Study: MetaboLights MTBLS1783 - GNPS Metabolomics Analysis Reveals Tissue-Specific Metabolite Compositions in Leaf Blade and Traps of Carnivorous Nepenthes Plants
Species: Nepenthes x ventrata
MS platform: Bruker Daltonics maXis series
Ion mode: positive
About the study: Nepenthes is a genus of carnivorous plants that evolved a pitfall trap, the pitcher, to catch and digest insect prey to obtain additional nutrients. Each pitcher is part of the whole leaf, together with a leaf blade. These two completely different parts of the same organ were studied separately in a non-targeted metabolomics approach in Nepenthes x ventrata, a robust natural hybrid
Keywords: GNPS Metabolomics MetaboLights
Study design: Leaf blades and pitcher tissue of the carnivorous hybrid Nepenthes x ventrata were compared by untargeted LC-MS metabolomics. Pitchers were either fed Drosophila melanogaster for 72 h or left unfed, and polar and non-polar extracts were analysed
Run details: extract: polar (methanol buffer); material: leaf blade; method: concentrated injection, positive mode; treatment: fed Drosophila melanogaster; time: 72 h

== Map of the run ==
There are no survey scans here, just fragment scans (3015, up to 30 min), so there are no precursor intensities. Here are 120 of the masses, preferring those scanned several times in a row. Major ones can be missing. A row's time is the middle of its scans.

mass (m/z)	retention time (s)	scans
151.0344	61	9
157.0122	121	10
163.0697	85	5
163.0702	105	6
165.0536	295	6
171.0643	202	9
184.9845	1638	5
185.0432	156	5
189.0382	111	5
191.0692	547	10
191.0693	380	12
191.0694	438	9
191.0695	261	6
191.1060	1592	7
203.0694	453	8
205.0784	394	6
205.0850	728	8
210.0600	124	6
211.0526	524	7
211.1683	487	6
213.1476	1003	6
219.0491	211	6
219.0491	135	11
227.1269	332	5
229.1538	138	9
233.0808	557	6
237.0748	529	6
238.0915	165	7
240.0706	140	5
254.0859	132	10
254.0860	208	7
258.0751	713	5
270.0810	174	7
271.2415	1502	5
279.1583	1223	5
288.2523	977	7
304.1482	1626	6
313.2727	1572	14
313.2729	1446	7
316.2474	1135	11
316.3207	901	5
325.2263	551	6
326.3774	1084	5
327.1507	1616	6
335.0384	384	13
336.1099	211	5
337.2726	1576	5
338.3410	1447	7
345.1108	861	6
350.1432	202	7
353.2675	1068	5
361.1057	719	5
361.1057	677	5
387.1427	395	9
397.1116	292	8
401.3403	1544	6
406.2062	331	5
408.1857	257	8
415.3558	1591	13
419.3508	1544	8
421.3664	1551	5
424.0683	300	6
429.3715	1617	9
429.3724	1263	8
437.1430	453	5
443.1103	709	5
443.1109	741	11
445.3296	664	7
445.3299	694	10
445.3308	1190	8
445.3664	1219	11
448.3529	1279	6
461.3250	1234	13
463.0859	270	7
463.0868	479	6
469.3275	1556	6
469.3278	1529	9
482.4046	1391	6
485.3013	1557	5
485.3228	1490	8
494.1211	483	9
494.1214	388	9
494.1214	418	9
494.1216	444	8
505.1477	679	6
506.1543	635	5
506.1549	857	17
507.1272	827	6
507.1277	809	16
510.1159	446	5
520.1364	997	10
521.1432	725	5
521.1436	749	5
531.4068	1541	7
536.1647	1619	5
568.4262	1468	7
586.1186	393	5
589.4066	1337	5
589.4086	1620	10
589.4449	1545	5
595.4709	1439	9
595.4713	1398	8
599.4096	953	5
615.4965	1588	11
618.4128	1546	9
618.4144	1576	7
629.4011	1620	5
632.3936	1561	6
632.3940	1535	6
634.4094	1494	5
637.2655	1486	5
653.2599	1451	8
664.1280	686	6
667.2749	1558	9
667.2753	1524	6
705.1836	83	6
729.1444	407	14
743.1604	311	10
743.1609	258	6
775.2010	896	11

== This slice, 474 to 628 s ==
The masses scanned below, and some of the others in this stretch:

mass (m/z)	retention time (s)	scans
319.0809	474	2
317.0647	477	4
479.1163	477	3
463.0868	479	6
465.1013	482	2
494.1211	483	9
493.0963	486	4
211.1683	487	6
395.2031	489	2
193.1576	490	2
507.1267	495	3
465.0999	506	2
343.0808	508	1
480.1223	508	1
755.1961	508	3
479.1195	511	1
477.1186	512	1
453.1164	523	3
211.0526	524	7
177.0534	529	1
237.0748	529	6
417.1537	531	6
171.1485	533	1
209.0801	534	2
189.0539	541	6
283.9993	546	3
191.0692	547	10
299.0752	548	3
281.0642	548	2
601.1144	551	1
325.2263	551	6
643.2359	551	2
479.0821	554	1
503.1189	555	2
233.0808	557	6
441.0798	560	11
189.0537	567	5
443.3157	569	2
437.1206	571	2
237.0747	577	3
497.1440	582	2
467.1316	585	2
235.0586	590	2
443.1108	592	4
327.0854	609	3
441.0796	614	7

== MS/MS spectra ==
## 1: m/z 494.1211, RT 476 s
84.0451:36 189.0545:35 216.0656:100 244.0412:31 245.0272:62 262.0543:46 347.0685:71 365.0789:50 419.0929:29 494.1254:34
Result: Tentative composition C21H24N3O9S+. Confidence 0.55.
Peak assignments:
- 84.0451 C4H6NO+
- 189.0545 C11H9O3+
- 216.0656 C12H10NO3+
- 245.0272 C7H7N3O7+•
- 262.0543 C9H12NO8+
- 347.0685 C16H15N2O5S+
- 365.0789 C16H17N2O6S+
- 494.1254 C21H24N3O9S+ (precursor)
Possible structures for C21H23N3O9S [M+H]+ (probability):
- CC1=C(SCC(NC(=O)CCC(N)C(=O)O)C(=O)NCC(=O)O)C(=O)c2c(O)cccc2C1=O, p=12%
- something else, p=88%

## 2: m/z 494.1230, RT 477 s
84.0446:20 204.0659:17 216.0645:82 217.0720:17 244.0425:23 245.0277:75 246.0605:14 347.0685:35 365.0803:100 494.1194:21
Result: Tentative composition C21H24N3O9S+. Confidence 0.55.
Peak assignments:
- 84.0446 C4H6NO+
- 204.0659 C11H10NO3+
- 217.0720 C12H11NO3+•
- 244.0425 C13H10NO2S+
- 246.0605 C9H12NO7+
- 347.0685 C16H15N2O5S+
- 365.0803 C16H17N2O6S+
- 494.1194 C21H24N3O9S+ (precursor)
Possible structures for C21H23N3O9S [M+H]+ (probability):
- CC1=C(SCC(NC(=O)CCC(N)C(=O)O)C(=O)NCC(=O)O)C(=O)c2c(O)cccc2C1=O, p=12%
- something else, p=88%

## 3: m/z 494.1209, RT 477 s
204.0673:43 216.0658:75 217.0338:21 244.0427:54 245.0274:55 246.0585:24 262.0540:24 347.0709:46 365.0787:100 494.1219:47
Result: Likely formula C21H23N3O9S ([M+H]+, ion C21H24N3O9S+). Confidence 0.73. Likely class: Carboxylic acids and derivatives. A better scan would help confirm this.
Peak assignments:
- 204.0673 C14H8N2+•
- 216.0658 C12H10NO3+
- 217.0338 C8H9O7+
- 244.0427 C13H10NO2S+
- 245.0274 C7H7N3O7+•
- 246.0585 C13H12NO2S+
- 347.0709 C19H13N3O2S+•
- 365.0787 C16H17N2O6S+
- 494.1219 C21H24N3O9S+ (precursor)
Possible structures for C21H23N3O9S [M+H]+ (probability):
- CC1=C(SCC(NC(=O)CCC(N)C(=O)O)C(=O)NCC(=O)O)C(=O)c2c(O)cccc2C1=O, p=36%
- something else, p=64%

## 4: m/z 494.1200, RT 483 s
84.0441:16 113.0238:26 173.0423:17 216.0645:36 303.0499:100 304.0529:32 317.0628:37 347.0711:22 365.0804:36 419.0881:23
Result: Tentatively CC1=C(SCC(NC(=O)CCC(N)C(=O)O)C(=O)NCC(=O)O)C(=O)c2c(O)cccc2C1=O or a related isomer (C21H23N3O9S, [M+H]+). Confidence 0.50. Likely class: Carboxylic acids and derivatives.
Peak assignments:
- 84.0441 C4H6NO+
- 113.0238 C5H5O3+
- 173.0423 C11H9S+
- 317.0628 C20H13O2S+
- 347.0711 C19H13N3O2S+•
- 365.0804 C16H17N2O6S+
- 419.0881 C19H19N2O7S+ loss of C2H5NO2
Possible structures for C21H23N3O9S [M+H]+ (probability):
- CC1=C(SCC(NC(=O)CCC(N)C(=O)O)C(=O)NCC(=O)O)C(=O)c2c(O)cccc2C1=O, p=33%
- something else, p=67%

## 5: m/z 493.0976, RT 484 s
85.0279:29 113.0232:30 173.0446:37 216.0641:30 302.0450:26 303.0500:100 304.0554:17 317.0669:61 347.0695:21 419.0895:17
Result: Composition C22H21O13+; not identified further. A better scan would help confirm this.

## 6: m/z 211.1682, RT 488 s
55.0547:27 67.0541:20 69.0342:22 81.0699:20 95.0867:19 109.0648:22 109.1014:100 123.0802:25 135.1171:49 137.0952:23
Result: Composition C13H23O2+; not identified further. Confidence 1.00.
Peak assignments:
- 55.0547 C4H7+
- 67.0541 C5H7+
- 69.0342 C4H5O+
- 81.0699 C6H9+
- 109.0648 C7H9O+
- 109.1014 C8H13+
- 123.0802 C8H11O+ loss of C5H12O
- 135.1171 C10H15+ loss of C3H8O2
- 137.0952 C9H13O+ loss of C4H10O

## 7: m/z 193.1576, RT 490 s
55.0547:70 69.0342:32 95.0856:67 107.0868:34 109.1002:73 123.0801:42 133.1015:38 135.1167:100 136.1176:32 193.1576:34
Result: Composition C13H21O+; not identified further. Confidence 1.00.
Peak assignments:
- 55.0547 C4H7+
- 69.0342 C4H5O+
- 95.0856 C7H11+ loss of C6H10O
- 109.1002 C8H13+ loss of C5H8O
- 123.0801 C8H11O+ loss of C5H10
- 133.1015 C10H13+ loss of C3H8O
- 135.1167 C10H15+ loss of C3H6O
- 193.1576 C13H21O+ (precursor)
Possible structures for C13H20O [M+H]+ (probability):
- Ionone, CC(=O)C=CC1C(C)=CCCC1(C)C, p=12%
- something else, p=88%

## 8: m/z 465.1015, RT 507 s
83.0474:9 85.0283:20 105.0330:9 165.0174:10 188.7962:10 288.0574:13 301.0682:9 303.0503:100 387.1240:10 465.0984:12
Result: Composition C21H21O12+; not identified further. Confidence 1.00. Likely class: Flavonoids.
Peak assignments:
- 85.0283 C4H5O2+
- 105.0330 C7H5O+
- 165.0174 C8H5O4+
- 303.0503 C15H11O7+
- 465.0984 C21H21O12+ (precursor)

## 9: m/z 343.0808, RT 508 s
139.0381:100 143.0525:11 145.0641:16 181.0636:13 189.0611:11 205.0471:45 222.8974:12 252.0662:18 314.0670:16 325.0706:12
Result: Tentative composition C18H15O7+. A better scan would help confirm this.

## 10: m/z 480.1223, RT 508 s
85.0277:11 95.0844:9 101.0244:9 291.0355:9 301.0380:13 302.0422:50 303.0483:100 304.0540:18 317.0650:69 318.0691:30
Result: Tentative composition C22H23O12+. What was isolated is the M+1 isotope of that ion. Confidence 0.88.

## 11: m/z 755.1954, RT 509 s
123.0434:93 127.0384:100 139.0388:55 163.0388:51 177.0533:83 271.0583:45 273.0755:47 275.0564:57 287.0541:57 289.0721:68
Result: Likely formula C40H34O15 ([M+H]+, ion C40H35O15+). Confidence 0.82.
Peak assignments:
- 123.0434 C7H7O2+
- 127.0384 C6H7O3+
- 139.0388 C7H7O3+
- 163.0388 C9H7O3+
- 177.0533 C10H9O3+
- 273.0755 C15H13O5+
- 287.0541 C15H11O6+
Possible structures for C40H34O15 [M+H]+ (probability):
- COc1cc(C=CC(=O)OC2Cc3c(O)cc(O)c(C4c5c(O)cc(O)cc5OC(c5ccc(O)c(O)c5)C4O)c3OC2c2ccc(O)c(O)c2)ccc1O (in silico), p=19%
- something else, p=81%

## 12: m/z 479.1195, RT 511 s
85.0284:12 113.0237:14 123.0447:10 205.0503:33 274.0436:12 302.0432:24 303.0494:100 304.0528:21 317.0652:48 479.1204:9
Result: Small ions: 113.0237 C5H5O3+, 85.0284 C4H5O2+. No confident formula. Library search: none.

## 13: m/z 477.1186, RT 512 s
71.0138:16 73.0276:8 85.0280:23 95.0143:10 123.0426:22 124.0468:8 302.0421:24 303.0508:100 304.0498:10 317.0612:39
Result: Small ions: 85.0280 C4H5O2+, 73.0276 C3H5O2+. No confident formula. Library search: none.

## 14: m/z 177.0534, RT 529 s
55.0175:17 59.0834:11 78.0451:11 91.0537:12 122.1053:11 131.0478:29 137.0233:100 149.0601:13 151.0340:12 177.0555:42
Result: Composition C10H9O3+; not identified further. A better scan would help confirm this. Confidence 0.96.
Peak assignments:
- 55.0175 C3H3O+
- 91.0537 C7H7+ loss of C3H2O3
- 137.0233 C7H5O3+ loss of C3H4
- 149.0601 C9H9O2+ loss of CO
- 177.0555 C10H9O3+ (precursor)

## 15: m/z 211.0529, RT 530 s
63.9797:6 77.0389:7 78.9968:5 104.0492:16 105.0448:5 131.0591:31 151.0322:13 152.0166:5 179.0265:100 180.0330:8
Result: Likely formula C9H10N2O2S ([M+H]+, ion C9H11N2O2S+). Confidence 0.93.
Peak assignments:
- 77.0389 C6H5+
- 104.0492 C7H6N+
- 105.0448 C6H5N2+
- 131.0591 C8H7N2+ loss of CH4O2S
- 151.0322 C7H7N2S+ loss of C2H4O2
- 152.0166 C7H6NOS+ loss of C2H5NO
- 179.0265 C8H7N2OS+ loss of CH4O

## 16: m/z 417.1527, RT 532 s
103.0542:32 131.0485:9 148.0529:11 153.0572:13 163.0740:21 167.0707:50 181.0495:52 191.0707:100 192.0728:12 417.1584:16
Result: Tentative composition C22H25O8+. Confidence 0.84.
Peak assignments:
- 103.0542 C8H7+
- 131.0485 C9H7O+
- 163.0740 C10H11O2+
- 167.0707 C9H11O3+
- 181.0495 C9H9O4+
- 191.0707 C11H11O3+
- 417.1584 C22H25O8+ (precursor)

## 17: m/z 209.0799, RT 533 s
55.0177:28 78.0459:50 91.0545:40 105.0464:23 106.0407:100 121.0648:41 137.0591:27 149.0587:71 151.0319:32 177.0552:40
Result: Composition C11H13O4+; not identified further. Confidence 1.00.
Peak assignments:
- 55.0177 C3H3O+
- 78.0459 C6H6+•
- 91.0545 C7H7+
- 106.0407 C7H6O+•
- 121.0648 C8H9O+ loss of C3H4O3
- 137.0591 C8H9O2+ loss of C3H4O2
- 149.0587 C9H9O2+ loss of C2H4O2

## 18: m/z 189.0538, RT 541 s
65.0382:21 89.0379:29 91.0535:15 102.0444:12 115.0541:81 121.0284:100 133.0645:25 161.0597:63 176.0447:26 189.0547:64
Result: Composition C11H9O3+; not identified further. Confidence 1.00. Likely class: Naphthalenes.
Peak assignments:
- 65.0382 C5H5+
- 89.0379 C7H5+
- 91.0535 C7H7+ loss of C4H2O3
- 115.0541 C9H7+ loss of C2H2O3
- 121.0284 C7H5O2+ loss of C4H4O
- 133.0645 C9H9O+ loss of C2O2
- 161.0597 C10H9O2+ loss of CO
- 189.0547 C11H9O3+ (precursor)

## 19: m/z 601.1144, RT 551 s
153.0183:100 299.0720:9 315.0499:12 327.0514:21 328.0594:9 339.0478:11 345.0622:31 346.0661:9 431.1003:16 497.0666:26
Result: Tentative composition C28H25O15+. Confidence 0.58.
Peak assignments:
- 153.0183 C7H5O4+
- 315.0499 C16H11O7+
- 339.0478 C18H11O7+

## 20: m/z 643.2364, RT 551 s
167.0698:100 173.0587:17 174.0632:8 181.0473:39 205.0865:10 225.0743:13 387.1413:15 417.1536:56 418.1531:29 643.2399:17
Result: Likely formula C33H38O13 ([M+H]+, ion C33H39O13+). Confidence 0.81. Likely class: Furanoid lignans.
Peak assignments:
- 167.0698 C9H11O3+
- 173.0587 C11H9O2+
- 225.0743 C11H13O5+
- 417.1536 C22H25O8+
- 643.2399 C33H39O13+ (precursor)

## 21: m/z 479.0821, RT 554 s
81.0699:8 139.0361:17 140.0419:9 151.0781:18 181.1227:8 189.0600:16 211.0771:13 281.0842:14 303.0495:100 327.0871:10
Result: Tentative composition C21H19O13+. Confidence 0.69. Likely class: Flavonoids.
Peak assignments:
- 81.0699 C6H9+
- 303.0495 C15H11O7+
Possible structures for C21H18O13 [M+H]+ (probability):
- Quercetin-3-O-glucuronide, O=C(O)C1OC(Oc2c(-c3ccc(O)c(O)c3)oc3cc(O)cc(O)c3c2=O)C(O)C(O)C1O, p=34%
- something else, p=66%

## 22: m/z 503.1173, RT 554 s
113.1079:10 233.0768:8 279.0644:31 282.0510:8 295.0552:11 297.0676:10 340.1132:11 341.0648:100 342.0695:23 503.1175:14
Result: Tentative composition C24H23O12+. A better scan would help confirm this. Confidence 0.74.
Peak assignments:
- 279.0644 C17H11O4+
- 341.0648 C18H13O7+
- 503.1175 C24H23O12+ (precursor)
Possible structures for C24H22O12 [M+H]+ (probability):
- O=C(O)C1=CC2=C(OC3OC(CO)C(O)C(O)C3O)C(c3ccc(O)cc3)Oc3cc(O)cc(c32)O1, p=10%
- Cc1cc2c(OC3OC(CO)C(O)C(O)C3O)c(-c3cc(O)c(O)c(O)c3)oc3cc(=O)cc(o1)c32, p=9%
- something else, p=81%

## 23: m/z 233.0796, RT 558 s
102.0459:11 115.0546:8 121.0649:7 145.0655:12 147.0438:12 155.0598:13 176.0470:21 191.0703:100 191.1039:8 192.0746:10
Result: Likely formula C13H12O4 ([M+H]+, ion C13H13O4+). Confidence 0.95.
Peak assignments:
- 102.0459 C8H6+•
- 115.0546 C9H7+
- 121.0649 C8H9O+
- 147.0438 C9H7O2+ loss of C4H6O2
- 176.0470 C10H8O3+•
- 191.0703 C11H11O3+ loss of C2H2O

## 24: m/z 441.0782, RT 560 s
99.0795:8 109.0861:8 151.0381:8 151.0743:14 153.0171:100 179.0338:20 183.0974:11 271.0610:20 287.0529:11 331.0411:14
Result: Tentative composition C20H18NaO10+. Confidence 0.58.
Peak assignments:
- 99.0795 C6H11O+
- 151.0381 C8H7O3+
- 151.0743 C9H11O2+
- 153.0171 C7H5O4+
- 179.0338 C9H7O4+
- 287.0529 C13H12NaO6+
- 331.0411 C14H12NaO8+

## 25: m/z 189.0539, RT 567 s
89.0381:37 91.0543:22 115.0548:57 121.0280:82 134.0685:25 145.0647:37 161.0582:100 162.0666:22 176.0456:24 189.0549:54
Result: Composition C11H9O3+; not identified further. A better scan would help confirm this.

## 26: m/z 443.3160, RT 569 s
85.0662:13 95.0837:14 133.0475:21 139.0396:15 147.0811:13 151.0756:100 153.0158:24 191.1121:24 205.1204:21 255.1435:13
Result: Tentative composition C28H43O4+. A better scan would help confirm this.

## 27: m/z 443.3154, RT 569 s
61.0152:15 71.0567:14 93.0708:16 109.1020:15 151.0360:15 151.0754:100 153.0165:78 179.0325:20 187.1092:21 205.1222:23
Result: Composition C28H43O4+; not identified further. A better scan would help confirm this. Much of the strong signal is not assigned to this ion.

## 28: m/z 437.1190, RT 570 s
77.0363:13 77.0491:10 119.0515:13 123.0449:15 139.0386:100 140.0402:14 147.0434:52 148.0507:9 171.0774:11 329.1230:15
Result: Tentative composition C22H22NaO8+. Confidence 0.88.
Peak assignments:
- 139.0386 C7H7O3+
- 147.0434 C9H7O2+
- 171.0774 C10H12NaO+

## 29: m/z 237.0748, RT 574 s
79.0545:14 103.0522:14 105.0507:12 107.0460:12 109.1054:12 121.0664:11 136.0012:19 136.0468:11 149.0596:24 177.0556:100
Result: Likely formula C12H12O5 ([M+H]+, ion C12H13O5+).

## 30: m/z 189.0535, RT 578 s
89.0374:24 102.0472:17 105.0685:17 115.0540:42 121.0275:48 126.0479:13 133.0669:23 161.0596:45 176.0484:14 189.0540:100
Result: Composition C11H9O3+; not identified further. A better scan would help confirm this.

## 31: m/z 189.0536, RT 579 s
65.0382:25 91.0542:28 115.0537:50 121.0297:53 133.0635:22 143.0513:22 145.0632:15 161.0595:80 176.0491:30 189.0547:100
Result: Composition C11H9O3+; not identified further. A better scan would help confirm this.

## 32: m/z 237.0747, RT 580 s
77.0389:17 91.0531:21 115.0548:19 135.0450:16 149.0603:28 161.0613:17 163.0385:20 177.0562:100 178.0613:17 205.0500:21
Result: Composition C12H13O5+; not identified further.

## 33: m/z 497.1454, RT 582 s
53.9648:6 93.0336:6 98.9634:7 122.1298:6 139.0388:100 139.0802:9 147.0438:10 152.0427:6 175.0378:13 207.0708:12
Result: Small ions: 139.0388 C7H7O3+, 93.0336 C6H5O+. No confident formula. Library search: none.

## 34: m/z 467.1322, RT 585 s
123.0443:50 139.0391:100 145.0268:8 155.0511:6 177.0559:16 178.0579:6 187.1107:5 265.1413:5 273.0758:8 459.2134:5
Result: Tentative composition C25H23O9+. A better scan would help confirm this. Confidence 0.79.
Peak assignments:
- 123.0443 C7H7O2+
- 139.0391 C7H7O3+
- 187.1107 C13H15O+
- 273.0758 C15H13O5+

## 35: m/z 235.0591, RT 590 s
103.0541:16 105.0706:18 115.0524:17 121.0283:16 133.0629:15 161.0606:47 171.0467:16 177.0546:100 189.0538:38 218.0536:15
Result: Composition C12H11O5+; not identified further. Confidence 0.99.
Peak assignments:
- 103.0541 C8H7+
- 105.0706 C8H9+
- 121.0283 C7H5O2+
- 177.0546 C10H9O3+ loss of C2H2O2
- 189.0538 C11H9O3+ loss of CH2O2

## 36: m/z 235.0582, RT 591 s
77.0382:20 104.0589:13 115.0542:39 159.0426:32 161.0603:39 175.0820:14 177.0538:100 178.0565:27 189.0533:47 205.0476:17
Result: Composition C12H11O5+; not identified further. A better scan would help confirm this. Confidence 0.95.
Peak assignments:
- 77.0382 C6H5+
- 115.0542 C9H7+
- 161.0603 C10H9O2+ loss of C2H2O3
- 177.0538 C10H9O3+ loss of C2H2O2
- 189.0533 C11H9O3+ loss of CH2O2
Possible structures for C12H10O5 [M+H]+ (probability):
- 7-(Carboxymethoxy)-4-methylcoumarin, Cc1cc(=O)oc2cc(OCC(=O)O)ccc12, p=13%
- something else, p=87%

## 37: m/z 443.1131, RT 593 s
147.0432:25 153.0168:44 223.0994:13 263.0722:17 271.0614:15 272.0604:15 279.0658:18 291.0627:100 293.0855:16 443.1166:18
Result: No confident formula. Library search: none.

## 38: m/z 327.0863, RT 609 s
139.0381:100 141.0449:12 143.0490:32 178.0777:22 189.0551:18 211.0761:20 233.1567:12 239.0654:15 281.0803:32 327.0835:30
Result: Tentative composition C18H15O6+. A better scan would help confirm this. Confidence 0.89.
Peak assignments:
- 139.0381 C7H7O3+
- 143.0490 C10H7O+
- 178.0777 C14H10+•
- 189.0551 C11H9O3+
- 281.0803 C17H13O4+ loss of CH2O2
- 327.0835 C18H15O6+ (precursor)

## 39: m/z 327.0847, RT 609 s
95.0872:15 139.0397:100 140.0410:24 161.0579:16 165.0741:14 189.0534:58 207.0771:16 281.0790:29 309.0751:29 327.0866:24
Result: Composition C18H15O6+; not identified further. A better scan would help confirm this.

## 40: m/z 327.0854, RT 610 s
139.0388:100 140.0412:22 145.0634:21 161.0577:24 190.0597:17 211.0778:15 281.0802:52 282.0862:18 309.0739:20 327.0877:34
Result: Composition C18H15O6+; not identified further. Confidence 0.98.
Peak assignments:
- 139.0388 C7H7O3+
- 281.0802 C17H13O4+ loss of CH2O2
- 309.0739 C18H13O5+ loss of H2O
- 327.0877 C18H15O6+ (precursor)

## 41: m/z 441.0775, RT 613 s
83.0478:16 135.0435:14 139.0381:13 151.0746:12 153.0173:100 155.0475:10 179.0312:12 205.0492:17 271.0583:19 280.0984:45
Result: Tentative composition C20H18NaO10+. Confidence 0.76.
Peak assignments:
- 135.0435 C8H7O2+
- 139.0381 C7H7O3+
- 151.0746 C9H11O2+
- 153.0173 C7H5O4+
- 179.0312 C7H8NaO4+
- 205.0492 C11H9O4+
- 271.0583 C15H11O5+

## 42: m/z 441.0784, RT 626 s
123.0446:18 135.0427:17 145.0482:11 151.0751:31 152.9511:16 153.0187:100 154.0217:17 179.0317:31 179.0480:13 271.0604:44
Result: Tentative composition C20H18NaO10+. Confidence 0.69.
Peak assignments:
- 123.0446 C7H7O2+
- 145.0482 C6H9O4+
- 151.0751 C9H11O2+
- 153.0187 C7H5O4+
- 179.0317 C7H8NaO4+
- 179.0480 C13H7O+
- 271.0604 C15H11O5+

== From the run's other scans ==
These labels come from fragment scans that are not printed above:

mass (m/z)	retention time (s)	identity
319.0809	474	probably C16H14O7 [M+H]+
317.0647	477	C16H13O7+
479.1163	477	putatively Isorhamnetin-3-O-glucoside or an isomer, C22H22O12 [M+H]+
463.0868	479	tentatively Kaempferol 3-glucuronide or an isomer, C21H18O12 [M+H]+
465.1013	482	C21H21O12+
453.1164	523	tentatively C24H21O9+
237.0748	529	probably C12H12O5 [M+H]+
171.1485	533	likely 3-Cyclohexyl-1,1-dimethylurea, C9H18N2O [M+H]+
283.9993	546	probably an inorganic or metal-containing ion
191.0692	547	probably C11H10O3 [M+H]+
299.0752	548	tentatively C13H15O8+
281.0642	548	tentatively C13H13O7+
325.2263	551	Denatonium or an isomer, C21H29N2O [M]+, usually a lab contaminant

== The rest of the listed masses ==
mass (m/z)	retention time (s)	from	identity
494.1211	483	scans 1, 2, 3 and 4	tentatively CC1=C(SCC(NC(=O)CCC(N)C(=O)O)C(=O)NCC(=O)O)C(=O)c2c(O)cccc2C1=O or an isomer, C21H23N3O9S [M+H]+
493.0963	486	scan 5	probably C22H21O13+
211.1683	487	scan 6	C13H23O2+
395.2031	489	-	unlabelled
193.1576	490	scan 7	C13H21O+
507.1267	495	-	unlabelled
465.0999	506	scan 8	C21H21O12+
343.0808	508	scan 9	tentatively C18H15O7+
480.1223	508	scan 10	perhaps an isotope peak of C22H23O12+
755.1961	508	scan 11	probably C40H34O15 [M+H]+
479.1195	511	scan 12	unlabelled
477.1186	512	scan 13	unlabelled
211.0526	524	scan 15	probably C9H10N2O2S [M+H]+
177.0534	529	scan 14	probably C10H9O3+
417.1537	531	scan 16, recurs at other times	tentatively C22H25O8+ (perhaps background, or a peak's tail)
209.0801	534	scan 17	C11H13O4+
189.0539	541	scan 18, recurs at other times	C11H9O3+ (perhaps background, or a peak's tail)
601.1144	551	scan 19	tentatively C28H25O15+
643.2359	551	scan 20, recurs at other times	probably C33H38O13 [M+H]+ (perhaps background, or a peak's tail)
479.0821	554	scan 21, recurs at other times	tentatively C21H19O13+ (perhaps background, or a peak's tail)
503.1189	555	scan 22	tentatively C24H23O12+
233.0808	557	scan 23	probably C13H12O4 [M+H]+
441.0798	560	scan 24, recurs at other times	tentatively C20H18NaO10+ (perhaps background, or a peak's tail)
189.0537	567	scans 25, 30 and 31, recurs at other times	probably C11H9O3+ (perhaps background, or a peak's tail)
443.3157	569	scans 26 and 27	tentatively C28H43O4+
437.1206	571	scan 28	tentatively C22H22NaO8+
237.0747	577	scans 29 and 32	probably C12H12O5 [M+H]+
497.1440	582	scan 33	unlabelled
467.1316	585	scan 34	tentatively C25H23O9+
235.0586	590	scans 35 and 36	C12H11O5+
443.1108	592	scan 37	unlabelled
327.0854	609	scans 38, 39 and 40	tentatively C18H15O6+
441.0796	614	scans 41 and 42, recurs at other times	tentatively C20H18NaO10+ (perhaps background, or a peak's tail)